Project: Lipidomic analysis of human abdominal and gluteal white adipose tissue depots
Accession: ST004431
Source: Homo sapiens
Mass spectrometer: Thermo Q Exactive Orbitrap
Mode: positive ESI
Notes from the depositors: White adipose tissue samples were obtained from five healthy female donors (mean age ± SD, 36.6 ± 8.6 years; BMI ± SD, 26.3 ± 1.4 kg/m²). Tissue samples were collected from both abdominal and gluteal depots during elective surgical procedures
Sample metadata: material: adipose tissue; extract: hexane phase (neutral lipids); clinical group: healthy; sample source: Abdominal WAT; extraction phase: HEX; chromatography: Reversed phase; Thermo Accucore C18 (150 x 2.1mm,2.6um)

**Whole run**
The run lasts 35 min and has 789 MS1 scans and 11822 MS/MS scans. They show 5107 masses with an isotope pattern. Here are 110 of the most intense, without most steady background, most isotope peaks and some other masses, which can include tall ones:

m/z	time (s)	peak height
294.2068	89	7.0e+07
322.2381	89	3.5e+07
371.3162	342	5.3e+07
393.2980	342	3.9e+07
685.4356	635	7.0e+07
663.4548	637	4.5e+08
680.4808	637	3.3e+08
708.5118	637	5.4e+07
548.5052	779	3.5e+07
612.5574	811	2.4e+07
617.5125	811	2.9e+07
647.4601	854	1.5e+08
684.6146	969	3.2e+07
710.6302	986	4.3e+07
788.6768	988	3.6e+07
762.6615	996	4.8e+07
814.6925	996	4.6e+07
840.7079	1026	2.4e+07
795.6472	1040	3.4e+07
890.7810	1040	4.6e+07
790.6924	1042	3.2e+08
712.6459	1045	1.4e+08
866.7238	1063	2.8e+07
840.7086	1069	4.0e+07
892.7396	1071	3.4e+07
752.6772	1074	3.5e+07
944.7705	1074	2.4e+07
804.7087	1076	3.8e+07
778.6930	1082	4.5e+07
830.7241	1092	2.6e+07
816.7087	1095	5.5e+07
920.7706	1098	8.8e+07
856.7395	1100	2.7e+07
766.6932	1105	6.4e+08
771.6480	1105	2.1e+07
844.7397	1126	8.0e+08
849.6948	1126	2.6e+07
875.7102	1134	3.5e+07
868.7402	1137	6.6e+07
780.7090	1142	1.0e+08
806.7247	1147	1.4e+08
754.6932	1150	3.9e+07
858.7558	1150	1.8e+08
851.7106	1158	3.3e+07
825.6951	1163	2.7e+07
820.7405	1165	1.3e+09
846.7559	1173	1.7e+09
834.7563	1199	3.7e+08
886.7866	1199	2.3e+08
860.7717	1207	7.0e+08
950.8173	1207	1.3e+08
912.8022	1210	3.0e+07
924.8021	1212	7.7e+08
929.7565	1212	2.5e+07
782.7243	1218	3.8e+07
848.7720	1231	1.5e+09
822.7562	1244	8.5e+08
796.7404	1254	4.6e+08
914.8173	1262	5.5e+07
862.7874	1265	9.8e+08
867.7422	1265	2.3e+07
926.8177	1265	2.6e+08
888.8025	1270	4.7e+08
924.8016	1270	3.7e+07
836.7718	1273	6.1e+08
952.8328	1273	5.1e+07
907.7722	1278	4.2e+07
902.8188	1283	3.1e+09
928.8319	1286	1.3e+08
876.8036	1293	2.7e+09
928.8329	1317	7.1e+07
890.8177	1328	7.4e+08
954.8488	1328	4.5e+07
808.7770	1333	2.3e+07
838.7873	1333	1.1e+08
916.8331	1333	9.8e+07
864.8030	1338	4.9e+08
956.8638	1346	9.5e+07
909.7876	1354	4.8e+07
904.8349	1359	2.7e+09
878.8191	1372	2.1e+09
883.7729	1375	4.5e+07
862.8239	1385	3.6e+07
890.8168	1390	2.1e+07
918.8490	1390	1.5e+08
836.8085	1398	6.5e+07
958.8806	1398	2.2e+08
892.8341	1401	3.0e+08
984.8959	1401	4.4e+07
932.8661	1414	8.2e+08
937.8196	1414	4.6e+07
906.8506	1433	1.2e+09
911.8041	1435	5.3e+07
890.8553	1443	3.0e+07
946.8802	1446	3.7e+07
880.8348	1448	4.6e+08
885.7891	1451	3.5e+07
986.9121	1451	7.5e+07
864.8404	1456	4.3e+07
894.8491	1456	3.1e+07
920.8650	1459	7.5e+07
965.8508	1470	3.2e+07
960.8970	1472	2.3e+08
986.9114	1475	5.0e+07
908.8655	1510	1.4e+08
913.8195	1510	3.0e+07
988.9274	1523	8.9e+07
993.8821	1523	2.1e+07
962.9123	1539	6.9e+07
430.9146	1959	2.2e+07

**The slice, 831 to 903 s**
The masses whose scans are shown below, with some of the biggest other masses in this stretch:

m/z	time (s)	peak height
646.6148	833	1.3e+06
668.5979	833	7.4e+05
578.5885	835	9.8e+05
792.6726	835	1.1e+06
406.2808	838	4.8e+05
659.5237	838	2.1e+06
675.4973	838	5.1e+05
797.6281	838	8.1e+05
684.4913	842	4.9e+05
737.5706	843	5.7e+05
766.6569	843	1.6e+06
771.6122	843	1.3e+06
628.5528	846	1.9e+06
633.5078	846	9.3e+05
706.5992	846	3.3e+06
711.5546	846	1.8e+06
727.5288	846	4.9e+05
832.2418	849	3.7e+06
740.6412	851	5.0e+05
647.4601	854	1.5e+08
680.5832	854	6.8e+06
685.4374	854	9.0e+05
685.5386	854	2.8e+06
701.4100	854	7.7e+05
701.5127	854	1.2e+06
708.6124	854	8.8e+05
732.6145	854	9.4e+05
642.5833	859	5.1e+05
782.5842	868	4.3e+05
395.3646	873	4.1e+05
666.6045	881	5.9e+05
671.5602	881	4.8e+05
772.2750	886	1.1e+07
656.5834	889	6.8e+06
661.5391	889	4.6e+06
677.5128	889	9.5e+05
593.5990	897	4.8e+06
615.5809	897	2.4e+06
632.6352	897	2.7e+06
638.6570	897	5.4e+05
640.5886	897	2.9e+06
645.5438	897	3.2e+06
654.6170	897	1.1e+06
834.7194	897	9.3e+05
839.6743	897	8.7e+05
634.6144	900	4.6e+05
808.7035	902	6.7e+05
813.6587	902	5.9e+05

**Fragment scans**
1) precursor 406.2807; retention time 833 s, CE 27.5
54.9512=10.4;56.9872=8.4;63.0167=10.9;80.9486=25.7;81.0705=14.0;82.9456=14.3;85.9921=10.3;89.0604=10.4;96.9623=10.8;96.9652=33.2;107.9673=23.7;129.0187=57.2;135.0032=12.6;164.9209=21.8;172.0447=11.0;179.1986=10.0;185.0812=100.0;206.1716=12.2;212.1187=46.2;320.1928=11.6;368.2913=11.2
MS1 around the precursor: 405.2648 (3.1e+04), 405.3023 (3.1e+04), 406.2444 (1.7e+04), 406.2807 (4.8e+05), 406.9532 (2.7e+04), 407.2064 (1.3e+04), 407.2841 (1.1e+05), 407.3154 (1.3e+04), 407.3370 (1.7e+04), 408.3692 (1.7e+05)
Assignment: Ion C20H40NO7+, likely [M+NH4]+ of C20H36O7; structure open.

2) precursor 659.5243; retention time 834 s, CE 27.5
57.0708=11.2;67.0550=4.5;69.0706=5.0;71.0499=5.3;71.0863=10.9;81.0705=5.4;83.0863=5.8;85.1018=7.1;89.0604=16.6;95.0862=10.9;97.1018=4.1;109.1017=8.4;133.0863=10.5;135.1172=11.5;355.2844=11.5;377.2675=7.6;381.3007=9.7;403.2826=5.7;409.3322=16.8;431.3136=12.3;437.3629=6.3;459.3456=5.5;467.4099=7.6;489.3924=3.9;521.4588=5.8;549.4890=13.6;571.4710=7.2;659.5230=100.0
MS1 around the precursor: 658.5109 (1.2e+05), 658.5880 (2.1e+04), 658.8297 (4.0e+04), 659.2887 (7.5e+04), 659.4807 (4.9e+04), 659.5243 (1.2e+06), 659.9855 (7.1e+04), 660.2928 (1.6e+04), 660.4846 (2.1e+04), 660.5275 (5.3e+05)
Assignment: Best ion formula, uncertain: C39H72NaO6+.
Peak formulas, by exact mass: 57.0708 C4H9+; 67.0550 C5H7+; 69.0706 C5H9+; 71.0499 C4H7O+; 71.0863 C5H11+; 81.0705 C6H9+; 83.0863 C6H11+; 85.1018 C6H13+; 95.0862 C7H11+; 97.1018 C7H13+; 109.1017 C8H13+; 355.2844 C19H40NaO4+; 377.2675 C21H38NaO4+; 403.2826 C23H40NaO4+; 437.3629 C25H50NaO4+; 459.3456 C27H48NaO4+; 467.4099 C27H56NaO4+; 489.3924 C29H54NaO4+; 521.4588 C33H61O4+; 571.4710 C35H64NaO4+; 659.5230 precursor

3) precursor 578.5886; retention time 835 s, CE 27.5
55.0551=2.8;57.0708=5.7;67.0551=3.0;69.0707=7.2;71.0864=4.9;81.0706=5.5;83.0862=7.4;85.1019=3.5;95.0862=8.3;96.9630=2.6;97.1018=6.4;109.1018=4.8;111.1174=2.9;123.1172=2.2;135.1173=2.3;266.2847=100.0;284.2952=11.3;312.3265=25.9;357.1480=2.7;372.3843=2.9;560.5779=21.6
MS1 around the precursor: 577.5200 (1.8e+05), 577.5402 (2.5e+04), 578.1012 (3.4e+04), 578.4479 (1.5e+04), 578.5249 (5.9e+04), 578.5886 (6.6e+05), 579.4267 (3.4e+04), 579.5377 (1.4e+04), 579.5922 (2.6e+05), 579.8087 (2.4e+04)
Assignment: Ion formula C38H76NO2+; adduct and structure open. Estimated probability 1.00.
Peak formulas, by exact mass: 57.0708 C4H9+; 69.0707 C5H9+; 71.0864 C5H11+; 81.0706 C6H9+; 83.0862 C6H11+; 95.0862 C7H11+; 97.1018 C7H13+; 109.1018 C8H13+; 266.2847 C18H36N+; 284.2952 C18H38NO+; 312.3265 C20H42NO+; 560.5779 C38H74NO+

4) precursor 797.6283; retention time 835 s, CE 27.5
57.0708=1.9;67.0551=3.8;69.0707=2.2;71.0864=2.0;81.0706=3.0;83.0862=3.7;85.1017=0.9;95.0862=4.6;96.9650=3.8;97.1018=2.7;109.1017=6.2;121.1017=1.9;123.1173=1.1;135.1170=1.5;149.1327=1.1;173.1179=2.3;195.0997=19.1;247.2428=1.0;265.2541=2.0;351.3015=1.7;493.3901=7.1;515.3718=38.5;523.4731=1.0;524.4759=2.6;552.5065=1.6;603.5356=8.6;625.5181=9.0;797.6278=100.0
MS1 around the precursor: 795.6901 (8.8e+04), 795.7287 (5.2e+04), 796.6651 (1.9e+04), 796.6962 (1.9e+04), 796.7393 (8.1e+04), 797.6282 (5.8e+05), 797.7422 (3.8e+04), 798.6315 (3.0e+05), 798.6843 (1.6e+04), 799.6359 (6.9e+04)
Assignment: Ion C48H86NaO7+, likely [M+Na]+ of C48H86O7; structure open. Estimated probability 0.93. Class: Glycerolipids.
Peak formulas, by exact mass: 57.0708 C4H9+; 67.0551 C5H7+; 69.0707 C5H9+; 71.0864 C5H11+; 81.0706 C6H9+; 83.0862 C6H11+; 95.0862 C7H11+; 97.1018 C7H13+; 109.1017 C8H13+; 173.1179 C9H17O3+; 195.0997 C9H16NaO3+; 265.2541 C18H33O+; 515.3718 C30H52NaO5+; 625.5181 C39H70NaO4+; 797.6278 precursor

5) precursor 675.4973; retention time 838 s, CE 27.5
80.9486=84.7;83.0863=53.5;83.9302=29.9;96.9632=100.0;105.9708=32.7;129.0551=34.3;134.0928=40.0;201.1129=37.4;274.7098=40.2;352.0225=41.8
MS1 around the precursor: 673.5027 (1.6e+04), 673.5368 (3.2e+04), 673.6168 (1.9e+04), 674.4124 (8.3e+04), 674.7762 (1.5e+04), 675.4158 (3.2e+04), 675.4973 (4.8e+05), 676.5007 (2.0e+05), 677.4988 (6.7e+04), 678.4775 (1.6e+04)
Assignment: Ion formula C39H72KO6+; adduct and structure open. Another ion of the same compound would help confirm this. Some main peaks are unassigned, so the spectrum may be mixed.

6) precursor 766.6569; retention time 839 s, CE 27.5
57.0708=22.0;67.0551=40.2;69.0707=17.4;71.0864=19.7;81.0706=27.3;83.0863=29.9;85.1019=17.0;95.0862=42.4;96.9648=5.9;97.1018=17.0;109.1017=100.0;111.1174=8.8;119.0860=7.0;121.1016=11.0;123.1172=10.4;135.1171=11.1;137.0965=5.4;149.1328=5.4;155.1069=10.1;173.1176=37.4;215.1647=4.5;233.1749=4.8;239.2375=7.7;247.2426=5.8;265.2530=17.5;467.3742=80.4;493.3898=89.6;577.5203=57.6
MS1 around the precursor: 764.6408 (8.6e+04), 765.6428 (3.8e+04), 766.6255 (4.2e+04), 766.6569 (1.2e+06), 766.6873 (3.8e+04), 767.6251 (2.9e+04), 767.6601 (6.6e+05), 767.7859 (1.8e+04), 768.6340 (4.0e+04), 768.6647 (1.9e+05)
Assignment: Best ion formula, uncertain: C46H88NO7+.
Peak formulas, by exact mass: 57.0708 C4H9+; 67.0551 C5H7+; 69.0707 C5H9+; 71.0864 C5H11+; 81.0706 C6H9+; 83.0863 C6H11+; 85.1019 C6H13+; 95.0862 C7H11+; 97.1018 C7H13+; 109.1017 C8H13+; 111.1174 C8H15+; 119.0860 C9H11+; 137.0965 C9H13O+; 155.1069 C9H15O2+; 173.1176 C9H17O3+; 215.1647 C12H23O3+; 233.1749 C12H25O4+; 239.2375 C16H31O+; 247.2426 C18H31+; 265.2530 C18H33O+; 467.3742 C28H51O5+; 493.3898 C30H53O5+; 577.5203 C37H69O4+

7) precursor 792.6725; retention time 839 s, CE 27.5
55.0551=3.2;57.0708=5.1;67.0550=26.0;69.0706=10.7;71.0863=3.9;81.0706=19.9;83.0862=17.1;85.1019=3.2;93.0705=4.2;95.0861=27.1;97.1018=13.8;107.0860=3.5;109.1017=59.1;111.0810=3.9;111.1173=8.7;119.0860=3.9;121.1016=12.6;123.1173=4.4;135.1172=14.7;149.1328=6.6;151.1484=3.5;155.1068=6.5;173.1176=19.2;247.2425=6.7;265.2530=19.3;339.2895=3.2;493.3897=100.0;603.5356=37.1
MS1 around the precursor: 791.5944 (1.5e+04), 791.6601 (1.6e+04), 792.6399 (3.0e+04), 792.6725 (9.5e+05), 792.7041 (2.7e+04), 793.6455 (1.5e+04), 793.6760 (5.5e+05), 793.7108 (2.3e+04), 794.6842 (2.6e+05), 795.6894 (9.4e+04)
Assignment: Comes out with scan 4, and the two masses fit one molecule, C48H86O7, as [M+Na]+ there and [M+NH4]+ here. The ion is then C48H90NO7+.
Peak formulas, by exact mass: 57.0708 C4H9+; 67.0550 C5H7+; 69.0706 C5H9+; 81.0706 C6H9+; 83.0862 C6H11+; 93.0705 C7H9+; 95.0861 C7H11+; 97.1018 C7H13+; 109.1017 C8H13+; 111.1173 C8H15+; 155.1068 C9H15O2+; 173.1176 C9H17O3+; 247.2425 C18H31+; 265.2530 C18H33O+; 493.3897 C30H53O5+; 603.5356 C39H71O4+

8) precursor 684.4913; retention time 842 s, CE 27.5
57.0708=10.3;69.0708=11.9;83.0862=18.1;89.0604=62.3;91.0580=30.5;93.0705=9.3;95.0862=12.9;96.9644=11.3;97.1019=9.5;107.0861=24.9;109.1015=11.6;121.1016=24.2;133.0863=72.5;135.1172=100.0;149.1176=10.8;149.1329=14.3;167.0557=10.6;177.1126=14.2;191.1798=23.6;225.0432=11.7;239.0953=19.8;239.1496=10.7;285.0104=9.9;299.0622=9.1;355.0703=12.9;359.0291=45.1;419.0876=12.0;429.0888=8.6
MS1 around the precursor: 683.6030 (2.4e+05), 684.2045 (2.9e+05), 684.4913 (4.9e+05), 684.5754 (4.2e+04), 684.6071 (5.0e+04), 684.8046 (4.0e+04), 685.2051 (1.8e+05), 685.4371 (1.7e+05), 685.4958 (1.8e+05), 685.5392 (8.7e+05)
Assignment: Best ion formula, uncertain: C34H70NO12+. This spectrum alone may not be enough to confirm it. Estimated probability 0.71.
Peak formulas, by exact mass: 57.0708 C4H9+; 69.0708 C5H9+; 83.0862 C6H11+; 89.0604 C4H9O2+; 93.0705 C7H9+; 95.0862 C7H11+; 97.1019 C7H13+; 107.0861 C8H11+; 109.1015 C8H13+; 133.0863 C6H13O3+; 167.0557 C5H11O6+; 177.1126 C8H17O4+; 191.1798 C14H23+; 239.0953 C15H13NO2+•; 239.1496 C10H23O6+; 299.0622 C9H15O11+

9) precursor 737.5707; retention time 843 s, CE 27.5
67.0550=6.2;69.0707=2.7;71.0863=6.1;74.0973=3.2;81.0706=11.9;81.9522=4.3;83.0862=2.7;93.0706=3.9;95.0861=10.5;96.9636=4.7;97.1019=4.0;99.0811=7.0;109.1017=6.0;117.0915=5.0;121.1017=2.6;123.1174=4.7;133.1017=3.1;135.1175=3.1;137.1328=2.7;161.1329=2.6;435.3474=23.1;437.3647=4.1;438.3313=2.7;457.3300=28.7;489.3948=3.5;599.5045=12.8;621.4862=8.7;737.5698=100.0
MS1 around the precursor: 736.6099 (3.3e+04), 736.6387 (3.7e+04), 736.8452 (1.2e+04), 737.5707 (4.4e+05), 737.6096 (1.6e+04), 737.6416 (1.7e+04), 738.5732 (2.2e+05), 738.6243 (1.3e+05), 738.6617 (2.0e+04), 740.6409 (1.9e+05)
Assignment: Best ion formula, uncertain: C45H78NaO6+.
Peak formulas, by exact mass: 67.0550 C5H7+; 69.0707 C5H9+; 71.0863 C5H11+; 81.0706 C6H9+; 83.0862 C6H11+; 93.0706 C7H9+; 95.0861 C7H11+; 97.1019 C7H13+; 99.0811 C6H11O+; 109.1017 C8H13+; 117.0915 C6H13O2+; 133.1017 C10H13+; 161.1329 C12H17+; 437.3647 C27H49O4+; 457.3300 C27H46NaO4+; 621.4862 C39H66NaO4+; 737.5698 precursor

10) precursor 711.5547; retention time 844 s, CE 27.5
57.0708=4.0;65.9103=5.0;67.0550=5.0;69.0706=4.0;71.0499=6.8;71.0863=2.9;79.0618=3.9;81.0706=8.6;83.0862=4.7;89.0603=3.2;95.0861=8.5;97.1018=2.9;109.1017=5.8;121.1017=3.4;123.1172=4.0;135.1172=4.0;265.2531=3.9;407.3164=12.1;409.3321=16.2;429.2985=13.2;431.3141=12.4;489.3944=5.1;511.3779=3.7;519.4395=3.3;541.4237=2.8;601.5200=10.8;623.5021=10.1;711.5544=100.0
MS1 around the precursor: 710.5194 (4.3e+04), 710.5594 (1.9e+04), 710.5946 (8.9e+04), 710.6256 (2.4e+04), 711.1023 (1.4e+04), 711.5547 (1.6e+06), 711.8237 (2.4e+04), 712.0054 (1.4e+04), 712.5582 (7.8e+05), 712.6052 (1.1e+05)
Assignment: Best ion formula, uncertain: C43H76NaO6+.
Peak formulas, by exact mass: 57.0708 C4H9+; 67.0550 C5H7+; 69.0706 C5H9+; 71.0499 C4H7O+; 71.0863 C5H11+; 81.0706 C6H9+; 83.0862 C6H11+; 95.0861 C7H11+; 97.1018 C7H13+; 109.1017 C8H13+; 265.2531 C18H33O+; 429.2985 C25H42NaO4+; 431.3141 C25H44NaO4+; 511.3779 C31H52NaO4+; 519.4395 C31H60NaO4+; 541.4237 C33H58NaO4+; 623.5021 C39H68NaO4+; 711.5544 precursor

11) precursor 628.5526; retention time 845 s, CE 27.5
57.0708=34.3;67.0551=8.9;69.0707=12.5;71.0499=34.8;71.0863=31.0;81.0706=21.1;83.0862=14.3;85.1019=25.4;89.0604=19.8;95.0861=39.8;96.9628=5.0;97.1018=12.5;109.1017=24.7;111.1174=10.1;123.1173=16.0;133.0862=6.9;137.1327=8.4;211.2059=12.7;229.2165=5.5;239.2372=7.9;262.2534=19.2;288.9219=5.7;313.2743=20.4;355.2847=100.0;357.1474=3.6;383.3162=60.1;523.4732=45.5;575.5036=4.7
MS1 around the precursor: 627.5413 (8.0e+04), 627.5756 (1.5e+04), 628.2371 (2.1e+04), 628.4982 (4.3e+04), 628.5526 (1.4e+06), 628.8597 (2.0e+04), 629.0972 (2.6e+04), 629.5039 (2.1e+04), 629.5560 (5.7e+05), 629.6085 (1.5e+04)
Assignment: triacylglycerol; TG 34:0; C37H70O6; [M+NH4]+. Only the total of carbons and double bonds is known.
Peak formulas, by exact mass: 57.0708 C4H9+; 67.0551 C5H7+; 69.0707 C5H9+; 71.0499 C4H7O+; 71.0863 C5H11+; 81.0706 C6H9+; 83.0862 C6H11+; 85.1019 C6H13+; 95.0861 C7H11+; 97.1018 C7H13+; 109.1017 C8H13+; 111.1174 C8H15+; 211.2059 C14H27O+; 229.2165 C14H29O2+; 239.2372 C16H31O+; 262.2534 C18H32N+; 313.2743 C19H37O3+; 355.2847 C21H39O4+; 383.3162 C23H43O4+; 523.4732 C33H63O4+

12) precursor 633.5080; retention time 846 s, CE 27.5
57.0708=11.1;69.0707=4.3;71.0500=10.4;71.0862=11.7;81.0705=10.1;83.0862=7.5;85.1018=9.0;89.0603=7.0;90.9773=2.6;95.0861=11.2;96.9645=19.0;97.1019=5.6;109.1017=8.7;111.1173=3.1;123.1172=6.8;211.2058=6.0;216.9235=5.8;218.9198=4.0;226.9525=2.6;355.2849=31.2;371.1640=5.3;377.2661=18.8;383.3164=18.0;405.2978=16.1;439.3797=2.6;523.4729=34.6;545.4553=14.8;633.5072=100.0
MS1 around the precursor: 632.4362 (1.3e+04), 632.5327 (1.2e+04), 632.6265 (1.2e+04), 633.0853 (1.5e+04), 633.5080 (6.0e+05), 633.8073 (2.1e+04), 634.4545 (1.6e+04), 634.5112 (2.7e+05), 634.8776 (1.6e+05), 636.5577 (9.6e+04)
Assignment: Comes out with scan 11, and the two masses fit one molecule, C37H70O6, as [M+NH4]+ there and [M+Na]+ here. That would make the ion C37H70NaO6+.
Peak formulas, by exact mass: 57.0708 C4H9+; 69.0707 C5H9+; 71.0500 C4H7O+; 71.0862 C5H11+; 81.0705 C6H9+; 83.0862 C6H11+; 85.1018 C6H13+; 95.0861 C7H11+; 97.1019 C7H13+; 109.1017 C8H13+; 111.1173 C8H15+; 211.2058 C14H27O+; 439.3797 C27H51O4+; 545.4553 C33H62NaO4+; 633.5072 precursor

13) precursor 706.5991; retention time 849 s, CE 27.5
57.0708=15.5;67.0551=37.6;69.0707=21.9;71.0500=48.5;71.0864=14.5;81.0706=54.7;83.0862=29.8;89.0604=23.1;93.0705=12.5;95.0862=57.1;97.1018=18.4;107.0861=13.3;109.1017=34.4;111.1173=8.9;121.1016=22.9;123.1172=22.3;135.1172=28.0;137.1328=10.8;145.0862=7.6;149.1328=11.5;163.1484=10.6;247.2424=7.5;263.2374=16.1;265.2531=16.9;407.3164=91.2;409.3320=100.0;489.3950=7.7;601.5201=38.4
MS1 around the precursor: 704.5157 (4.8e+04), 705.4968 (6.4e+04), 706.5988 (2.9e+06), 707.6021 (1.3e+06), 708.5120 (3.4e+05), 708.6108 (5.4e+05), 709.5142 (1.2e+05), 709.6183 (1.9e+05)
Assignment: Comes out with scan 10, and the two masses fit one molecule, C43H76O6, as [M+Na]+ there and [M+NH4]+ here. [M+NH4]+ of TG 40:3, C43H76O6 (rule-based lipid annotation). Sum composition; the individual chains are not resolved.
Peak formulas, by exact mass: 57.0708 C4H9+; 67.0551 C5H7+; 69.0707 C5H9+; 71.0500 C4H7O+; 71.0864 C5H11+; 81.0706 C6H9+; 83.0862 C6H11+; 93.0705 C7H9+; 95.0862 C7H11+; 97.1018 C7H13+; 107.0861 C8H11+; 109.1017 C8H13+; 111.1173 C8H15+; 145.0862 C7H13O3+; 163.1484 C12H19+; 247.2424 C18H31+; 263.2374 C18H31O+; 265.2531 C18H33O+; 407.3164 C25H43O4+; 409.3320 C25H45O4+; 489.3950 C31H53O4+; 601.5201 C39H69O4+

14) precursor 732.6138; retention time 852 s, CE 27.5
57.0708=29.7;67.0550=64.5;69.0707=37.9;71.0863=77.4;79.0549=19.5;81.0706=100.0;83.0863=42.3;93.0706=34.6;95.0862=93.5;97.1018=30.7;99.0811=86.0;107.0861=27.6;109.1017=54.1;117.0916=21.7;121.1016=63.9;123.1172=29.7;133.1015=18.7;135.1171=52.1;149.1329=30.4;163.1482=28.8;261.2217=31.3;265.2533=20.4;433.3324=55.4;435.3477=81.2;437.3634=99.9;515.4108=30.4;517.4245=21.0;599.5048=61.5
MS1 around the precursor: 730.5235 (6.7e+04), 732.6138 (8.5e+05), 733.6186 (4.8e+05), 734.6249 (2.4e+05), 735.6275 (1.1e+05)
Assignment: [M+NH4]+ of TG 42:4, C45H78O6 (rule-based lipid annotation).
Peak formulas, by exact mass: 57.0708 C4H9+; 67.0550 C5H7+; 69.0707 C5H9+; 71.0863 C5H11+; 79.0549 C6H7+; 81.0706 C6H9+; 83.0863 C6H11+; 93.0706 C7H9+; 95.0862 C7H11+; 97.1018 C7H13+; 99.0811 C6H11O+; 107.0861 C8H11+; 109.1017 C8H13+; 117.0916 C6H13O2+; 133.1015 C10H13+; 163.1482 C12H19+; 261.2217 C18H29O+; 265.2533 C18H33O+; 433.3324 C27H45O4+; 435.3477 C27H47O4+; 437.3634 C27H49O4+; 515.4108 C33H55O4+; 599.5048 C39H67O4+

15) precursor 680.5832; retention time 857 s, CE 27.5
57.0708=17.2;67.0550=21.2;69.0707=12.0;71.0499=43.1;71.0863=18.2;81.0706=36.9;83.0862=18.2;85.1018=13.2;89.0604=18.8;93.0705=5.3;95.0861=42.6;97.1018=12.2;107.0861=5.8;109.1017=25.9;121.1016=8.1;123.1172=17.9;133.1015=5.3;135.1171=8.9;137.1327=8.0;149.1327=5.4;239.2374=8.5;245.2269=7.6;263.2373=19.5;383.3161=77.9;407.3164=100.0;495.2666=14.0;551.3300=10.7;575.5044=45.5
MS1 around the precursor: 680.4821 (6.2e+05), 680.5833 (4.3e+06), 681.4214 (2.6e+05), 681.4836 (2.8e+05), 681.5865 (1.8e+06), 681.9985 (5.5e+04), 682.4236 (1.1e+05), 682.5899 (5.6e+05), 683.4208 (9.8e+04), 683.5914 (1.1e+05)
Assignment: Best ion formula, uncertain: C41H78NO6+.
Peak formulas, by exact mass: 57.0708 C4H9+; 67.0550 C5H7+; 69.0707 C5H9+; 71.0499 C4H7O+; 71.0863 C5H11+; 81.0706 C6H9+; 83.0862 C6H11+; 85.1018 C6H13+; 93.0705 C7H9+; 95.0861 C7H11+; 97.1018 C7H13+; 107.0861 C8H11+; 109.1017 C8H13+; 133.1015 C10H13+; 239.2374 C16H31O+; 245.2269 C18H29+; 263.2373 C18H31O+; 383.3161 C23H43O4+; 407.3164 C25H43O4+; 575.5044 C37H67O4+

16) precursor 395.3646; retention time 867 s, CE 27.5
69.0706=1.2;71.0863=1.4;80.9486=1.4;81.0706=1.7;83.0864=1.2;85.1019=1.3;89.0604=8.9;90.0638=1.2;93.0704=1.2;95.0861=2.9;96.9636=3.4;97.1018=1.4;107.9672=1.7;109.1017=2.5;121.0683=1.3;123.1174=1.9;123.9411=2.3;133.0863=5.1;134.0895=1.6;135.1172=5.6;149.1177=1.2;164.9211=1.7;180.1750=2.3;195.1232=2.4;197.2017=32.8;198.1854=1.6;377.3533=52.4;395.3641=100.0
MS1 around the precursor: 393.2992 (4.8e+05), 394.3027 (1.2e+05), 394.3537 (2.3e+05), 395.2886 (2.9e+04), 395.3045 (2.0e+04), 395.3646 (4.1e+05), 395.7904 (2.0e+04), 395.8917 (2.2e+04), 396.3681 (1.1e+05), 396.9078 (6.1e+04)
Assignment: Best ion formula, uncertain: C24H47N2O2+. Estimated probability 0.78.
Peak formulas, by exact mass: 95.0861 C7H11+; 109.1017 C8H13+; 180.1750 C12H22N+; 197.2017 C12H25N2+; 377.3533 C24H45N2O+; 395.3641 precursor

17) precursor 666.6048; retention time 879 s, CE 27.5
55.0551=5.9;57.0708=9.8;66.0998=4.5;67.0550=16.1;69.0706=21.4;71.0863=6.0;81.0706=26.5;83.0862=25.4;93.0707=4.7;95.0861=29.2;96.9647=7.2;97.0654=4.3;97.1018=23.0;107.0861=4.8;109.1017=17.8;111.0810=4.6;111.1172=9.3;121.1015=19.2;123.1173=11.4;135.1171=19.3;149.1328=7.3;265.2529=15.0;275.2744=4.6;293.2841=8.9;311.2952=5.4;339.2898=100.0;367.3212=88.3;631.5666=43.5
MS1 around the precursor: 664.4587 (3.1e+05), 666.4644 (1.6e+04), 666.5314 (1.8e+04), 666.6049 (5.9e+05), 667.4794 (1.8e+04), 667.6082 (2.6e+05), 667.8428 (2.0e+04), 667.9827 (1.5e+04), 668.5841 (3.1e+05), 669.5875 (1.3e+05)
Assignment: Level 3: DG 18:1_20:1 | C41H76O5 | [M+NH4]+. Double-bond positions are not determined.
Peak formulas, by exact mass: 55.0551 C4H7+; 57.0708 C4H9+; 67.0550 C5H7+; 69.0706 C5H9+; 71.0863 C5H11+; 81.0706 C6H9+; 83.0862 C6H11+; 93.0707 C7H9+; 95.0861 C7H11+; 97.0654 C6H9O+; 97.1018 C7H13+; 107.0861 C8H11+; 109.1017 C8H13+; 111.0810 C7H11O+; 111.1172 C8H15+; 265.2529 C18H33O+; 275.2744 C20H35+; 311.2952 C20H39O2+; 339.2898 C21H39O3+; 367.3212 C23H43O3+

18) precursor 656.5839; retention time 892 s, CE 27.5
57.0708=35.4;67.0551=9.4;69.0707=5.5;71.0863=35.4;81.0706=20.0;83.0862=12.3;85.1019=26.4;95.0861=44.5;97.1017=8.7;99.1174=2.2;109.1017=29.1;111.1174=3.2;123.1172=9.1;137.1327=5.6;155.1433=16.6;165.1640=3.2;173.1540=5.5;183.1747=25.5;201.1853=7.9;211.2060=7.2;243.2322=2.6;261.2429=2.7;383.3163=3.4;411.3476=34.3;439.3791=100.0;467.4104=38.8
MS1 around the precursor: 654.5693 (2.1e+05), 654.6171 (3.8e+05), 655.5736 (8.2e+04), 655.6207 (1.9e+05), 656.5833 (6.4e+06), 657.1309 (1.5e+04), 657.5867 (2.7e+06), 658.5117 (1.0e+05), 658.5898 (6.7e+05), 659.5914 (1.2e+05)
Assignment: Level 3: TG 36:0 | C39H74O6 | [M+NH4]+.
Peak formulas, by exact mass: 57.0708 C4H9+; 67.0551 C5H7+; 69.0707 C5H9+; 71.0863 C5H11+; 81.0706 C6H9+; 83.0862 C6H11+; 85.1019 C6H13+; 95.0861 C7H11+; 97.1017 C7H13+; 109.1017 C8H13+; 155.1433 C10H19O+; 173.1540 C10H21O2+; 183.1747 C12H23O+; 201.1853 C12H25O2+; 211.2060 C14H27O+; 411.3476 C25H47O4+; 439.3791 C27H51O4+; 467.4104 C29H55O4+

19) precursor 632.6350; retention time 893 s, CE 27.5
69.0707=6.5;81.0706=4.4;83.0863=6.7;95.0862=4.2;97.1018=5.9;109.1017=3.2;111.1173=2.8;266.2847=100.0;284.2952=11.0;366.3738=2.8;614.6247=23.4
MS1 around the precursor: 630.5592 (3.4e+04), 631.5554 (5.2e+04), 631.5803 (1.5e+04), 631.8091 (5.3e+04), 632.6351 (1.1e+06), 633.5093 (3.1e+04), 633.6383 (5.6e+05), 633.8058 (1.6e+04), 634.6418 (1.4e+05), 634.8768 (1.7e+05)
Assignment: Ion formula C42H82NO2+; adduct and structure open. Estimated probability 1.00.
Peak formulas, by exact mass: 69.0707 C5H9+; 81.0706 C6H9+; 83.0863 C6H11+; 95.0862 C7H11+; 97.1018 C7H13+; 266.2847 C18H36N+; 284.2952 C18H38NO+; 614.6247 C42H80NO+

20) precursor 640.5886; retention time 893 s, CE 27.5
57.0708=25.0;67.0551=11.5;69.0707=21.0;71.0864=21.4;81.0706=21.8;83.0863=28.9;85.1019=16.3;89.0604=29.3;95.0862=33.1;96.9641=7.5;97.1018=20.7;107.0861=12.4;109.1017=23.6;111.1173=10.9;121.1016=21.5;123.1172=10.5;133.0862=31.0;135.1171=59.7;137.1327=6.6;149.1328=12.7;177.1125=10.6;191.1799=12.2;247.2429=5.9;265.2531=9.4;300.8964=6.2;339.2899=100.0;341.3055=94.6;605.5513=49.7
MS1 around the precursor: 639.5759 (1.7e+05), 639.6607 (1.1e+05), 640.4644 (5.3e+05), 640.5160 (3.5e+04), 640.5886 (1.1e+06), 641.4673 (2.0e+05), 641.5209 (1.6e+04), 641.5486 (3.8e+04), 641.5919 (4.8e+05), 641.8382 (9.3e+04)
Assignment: Fragments are those of a diacylglycerol. Mass fits DG 18:0_18:1, C39H74O5, as [M+NH4]+. Chain lengths come from the fragments; sn-positions and double-bond positions are open.
Peak formulas, by exact mass: 57.0708 C4H9+; 67.0551 C5H7+; 69.0707 C5H9+; 71.0864 C5H11+; 81.0706 C6H9+; 83.0863 C6H11+; 85.1019 C6H13+; 95.0862 C7H11+; 97.1018 C7H13+; 107.0861 C8H11+; 109.1017 C8H13+; 111.1173 C8H15+; 191.1799 C14H23+; 247.2429 C18H31+; 265.2531 C18H33O+; 339.2899 C21H39O3+; 341.3055 C21H41O3+; 605.5513 C39H73O4+

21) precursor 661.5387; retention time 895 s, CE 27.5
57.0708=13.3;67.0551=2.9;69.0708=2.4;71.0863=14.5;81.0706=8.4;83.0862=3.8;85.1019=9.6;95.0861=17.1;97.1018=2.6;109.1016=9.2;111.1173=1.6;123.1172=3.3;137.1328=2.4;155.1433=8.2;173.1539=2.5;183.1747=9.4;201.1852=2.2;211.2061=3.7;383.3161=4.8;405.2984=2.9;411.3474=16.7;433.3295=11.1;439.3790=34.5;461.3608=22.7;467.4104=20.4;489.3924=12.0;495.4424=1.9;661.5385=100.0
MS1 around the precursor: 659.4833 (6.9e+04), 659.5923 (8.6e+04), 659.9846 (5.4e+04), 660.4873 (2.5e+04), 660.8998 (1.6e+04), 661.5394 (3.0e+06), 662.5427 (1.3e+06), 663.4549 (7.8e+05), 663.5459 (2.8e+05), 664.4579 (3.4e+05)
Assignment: Appears at about the same time as scan 18, and together they fit one molecule, C39H74O6, as [M+NH4]+ there and [M+Na]+ here. That would make the ion C39H74NaO6+.
Peak formulas, by exact mass: 57.0708 C4H9+; 67.0551 C5H7+; 69.0708 C5H9+; 71.0863 C5H11+; 81.0706 C6H9+; 83.0862 C6H11+; 85.1019 C6H13+; 95.0861 C7H11+; 97.1018 C7H13+; 109.1016 C8H13+; 111.1173 C8H15+; 155.1433 C10H19O+; 173.1539 C10H21O2+; 183.1747 C12H23O+; 201.1852 C12H25O2+; 211.2061 C14H27O+; 405.2984 C23H42NaO4+; 433.3295 C25H46NaO4+; 461.3608 C27H50NaO4+; 489.3924 C29H54NaO4+; 661.5385 precursor

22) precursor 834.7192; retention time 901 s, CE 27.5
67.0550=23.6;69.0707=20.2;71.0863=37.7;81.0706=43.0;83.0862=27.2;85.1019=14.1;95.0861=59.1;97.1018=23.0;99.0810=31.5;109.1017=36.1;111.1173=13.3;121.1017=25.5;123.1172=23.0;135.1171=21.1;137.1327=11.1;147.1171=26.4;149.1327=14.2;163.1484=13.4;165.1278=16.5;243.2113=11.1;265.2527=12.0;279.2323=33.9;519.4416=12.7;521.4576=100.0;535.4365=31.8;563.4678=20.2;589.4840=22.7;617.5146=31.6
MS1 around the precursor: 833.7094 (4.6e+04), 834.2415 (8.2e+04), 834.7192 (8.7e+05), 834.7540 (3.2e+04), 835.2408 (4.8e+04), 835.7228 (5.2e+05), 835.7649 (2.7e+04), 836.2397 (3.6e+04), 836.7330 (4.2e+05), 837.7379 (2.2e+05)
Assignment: Ion formula C51H96NO7+; adduct and structure open. Estimated probability 0.90. Class: Glycerolipids.
Peak formulas, by exact mass: 67.0550 C5H7+; 69.0707 C5H9+; 71.0863 C5H11+; 81.0706 C6H9+; 83.0862 C6H11+; 85.1019 C6H13+; 95.0861 C7H11+; 97.1018 C7H13+; 99.0810 C6H11O+; 109.1017 C8H13+; 111.1173 C8H15+; 147.1171 C11H15+; 163.1484 C12H19+; 165.1278 C11H17O+; 243.2113 C18H27+; 279.2323 C18H31O2+; 519.4416 C33H59O4+; 521.4576 C33H61O4+; 535.4365 C33H59O5+; 563.4678 C35H63O5+; 589.4840 C37H65O5+; 617.5146 C39H69O5+

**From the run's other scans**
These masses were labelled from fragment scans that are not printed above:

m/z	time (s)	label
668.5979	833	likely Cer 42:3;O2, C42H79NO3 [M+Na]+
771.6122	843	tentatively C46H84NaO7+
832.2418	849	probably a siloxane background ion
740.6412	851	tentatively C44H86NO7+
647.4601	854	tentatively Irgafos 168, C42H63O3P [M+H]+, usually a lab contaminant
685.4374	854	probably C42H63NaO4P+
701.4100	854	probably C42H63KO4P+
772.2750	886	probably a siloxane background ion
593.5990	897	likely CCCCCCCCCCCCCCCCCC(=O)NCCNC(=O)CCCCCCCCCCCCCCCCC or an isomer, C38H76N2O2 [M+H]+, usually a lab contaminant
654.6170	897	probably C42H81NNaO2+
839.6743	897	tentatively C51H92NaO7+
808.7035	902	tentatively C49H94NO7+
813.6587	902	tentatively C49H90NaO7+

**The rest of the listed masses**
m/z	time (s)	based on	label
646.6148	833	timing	probably [M+H]+ of the molecule that gives 668.5979 (likely Cer 42:3;O2)
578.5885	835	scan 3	C38H76NO2+
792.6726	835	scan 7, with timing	probably [M+NH4]+ of the molecule that gives 797.6281 (C48H86O7)
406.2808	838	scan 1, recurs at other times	probably C20H36O7 [M+NH4]+ (perhaps background, or a peak's tail)
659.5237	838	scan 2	tentatively C39H72NaO6+
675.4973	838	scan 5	probably C39H72KO6+ (the spectrum may be mixed)
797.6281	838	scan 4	probably C48H86O7 [M+Na]+
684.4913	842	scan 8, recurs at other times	tentatively C34H70NO12+ (perhaps background, or a peak's tail)
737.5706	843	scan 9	tentatively C45H78NaO6+
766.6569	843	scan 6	tentatively C46H88NO7+
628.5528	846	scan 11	TG 34:0, C37H70O6 [M+NH4]+
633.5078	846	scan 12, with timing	probably [M+Na]+ of the molecule that gives 628.5528 (TG 34:0)
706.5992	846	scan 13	TG 40:3, C43H76O6 [M+NH4]+
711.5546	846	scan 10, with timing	probably [M+Na]+ of the molecule that gives 706.5992 (TG 40:3)
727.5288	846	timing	probably [M+K]+ of the molecule that gives 706.5992 (TG 40:3)
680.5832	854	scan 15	tentatively C41H78NO6+, which with 685.5386 and 701.5127 fits [M+NH4]+ of C41H74O6
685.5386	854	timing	probably [M+Na]+ of the molecule that gives 680.5832 (tentatively C41H74O6)
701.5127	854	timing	probably [M+K]+ of the molecule that gives 680.5832 (tentatively C41H74O6)
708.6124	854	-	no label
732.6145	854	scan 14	TG 42:4, C45H78O6 [M+NH4]+
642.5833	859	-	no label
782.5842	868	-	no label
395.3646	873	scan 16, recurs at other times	tentatively C24H47N2O2+ (perhaps background, or a peak's tail)
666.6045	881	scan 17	DG 18:1_20:1, C41H76O5 [M+NH4]+
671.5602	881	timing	probably [M+Na]+ of the molecule that gives 666.6045 (DG 18:1_20:1)
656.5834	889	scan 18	TG 36:0, C39H74O6 [M+NH4]+
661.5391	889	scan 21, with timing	probably [M+Na]+ of the molecule that gives 656.5834 (TG 36:0)
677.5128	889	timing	probably [M+K]+ of the molecule that gives 656.5834 (TG 36:0)
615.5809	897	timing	probably [M+Na]+ of the molecule that gives 593.5990 (C38H76N2O2), usually a lab contaminant
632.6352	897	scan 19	C42H82NO2+
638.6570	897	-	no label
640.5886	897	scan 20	DG 18:0_18:1, C39H74O5 [M+NH4]+
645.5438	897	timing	probably [M+Na]+ of the molecule that gives 640.5886 (DG 18:0_18:1)
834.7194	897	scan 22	C51H96NO7+
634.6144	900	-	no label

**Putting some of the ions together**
- At 833 s, 2 masses probably come from one molecule, likely Cer 42:3;O2 (C42H79NO3): 668.5979 [M+Na]+ and 646.6148 [M+H]+.
- At 838 s, 2 masses probably come from one molecule, C48H86O7: 797.6281 [M+Na]+ and 792.6726 [M+NH4]+.
- At 846 s, 3 masses probably come from one molecule, TG 40:3 (C43H76O6): 706.5992 [M+NH4]+, 711.5546 [M+Na]+ and 727.5288 [M+K]+.
- At 846 s, 2 masses probably come from one molecule, TG 34:0 (C37H70O6): 628.5528 [M+NH4]+ and 633.5078 [M+Na]+.
- At 854 s, 3 masses probably come from one molecule, C41H74O6: 680.5832 [M+NH4]+, 685.5386 [M+Na]+ and 701.5127 [M+K]+.
- At 881 s, 2 masses probably come from one molecule, DG 18:1_20:1 (C41H76O5): 666.6045 [M+NH4]+ and 671.5602 [M+Na]+.
- At 889 s, 3 masses probably come from one molecule, TG 36:0 (C39H74O6): 656.5834 [M+NH4]+, 661.5391 [M+Na]+ and 677.5128 [M+K]+.
- At 897 s, 2 masses probably come from one molecule, DG 18:0_18:1 (C39H74O5): 640.5886 [M+NH4]+ and 645.5438 [M+Na]+.
- At 897 s, 2 masses probably come from one molecule, likely CCCCCCCCCCCCCCCCCC(=O)NCCNC(=O)CCCCCCCCCCCCCCCCC or an isomer (C38H76N2O2), usually a lab contaminant: 593.5990 [M+H]+ and 615.5809 [M+Na]+.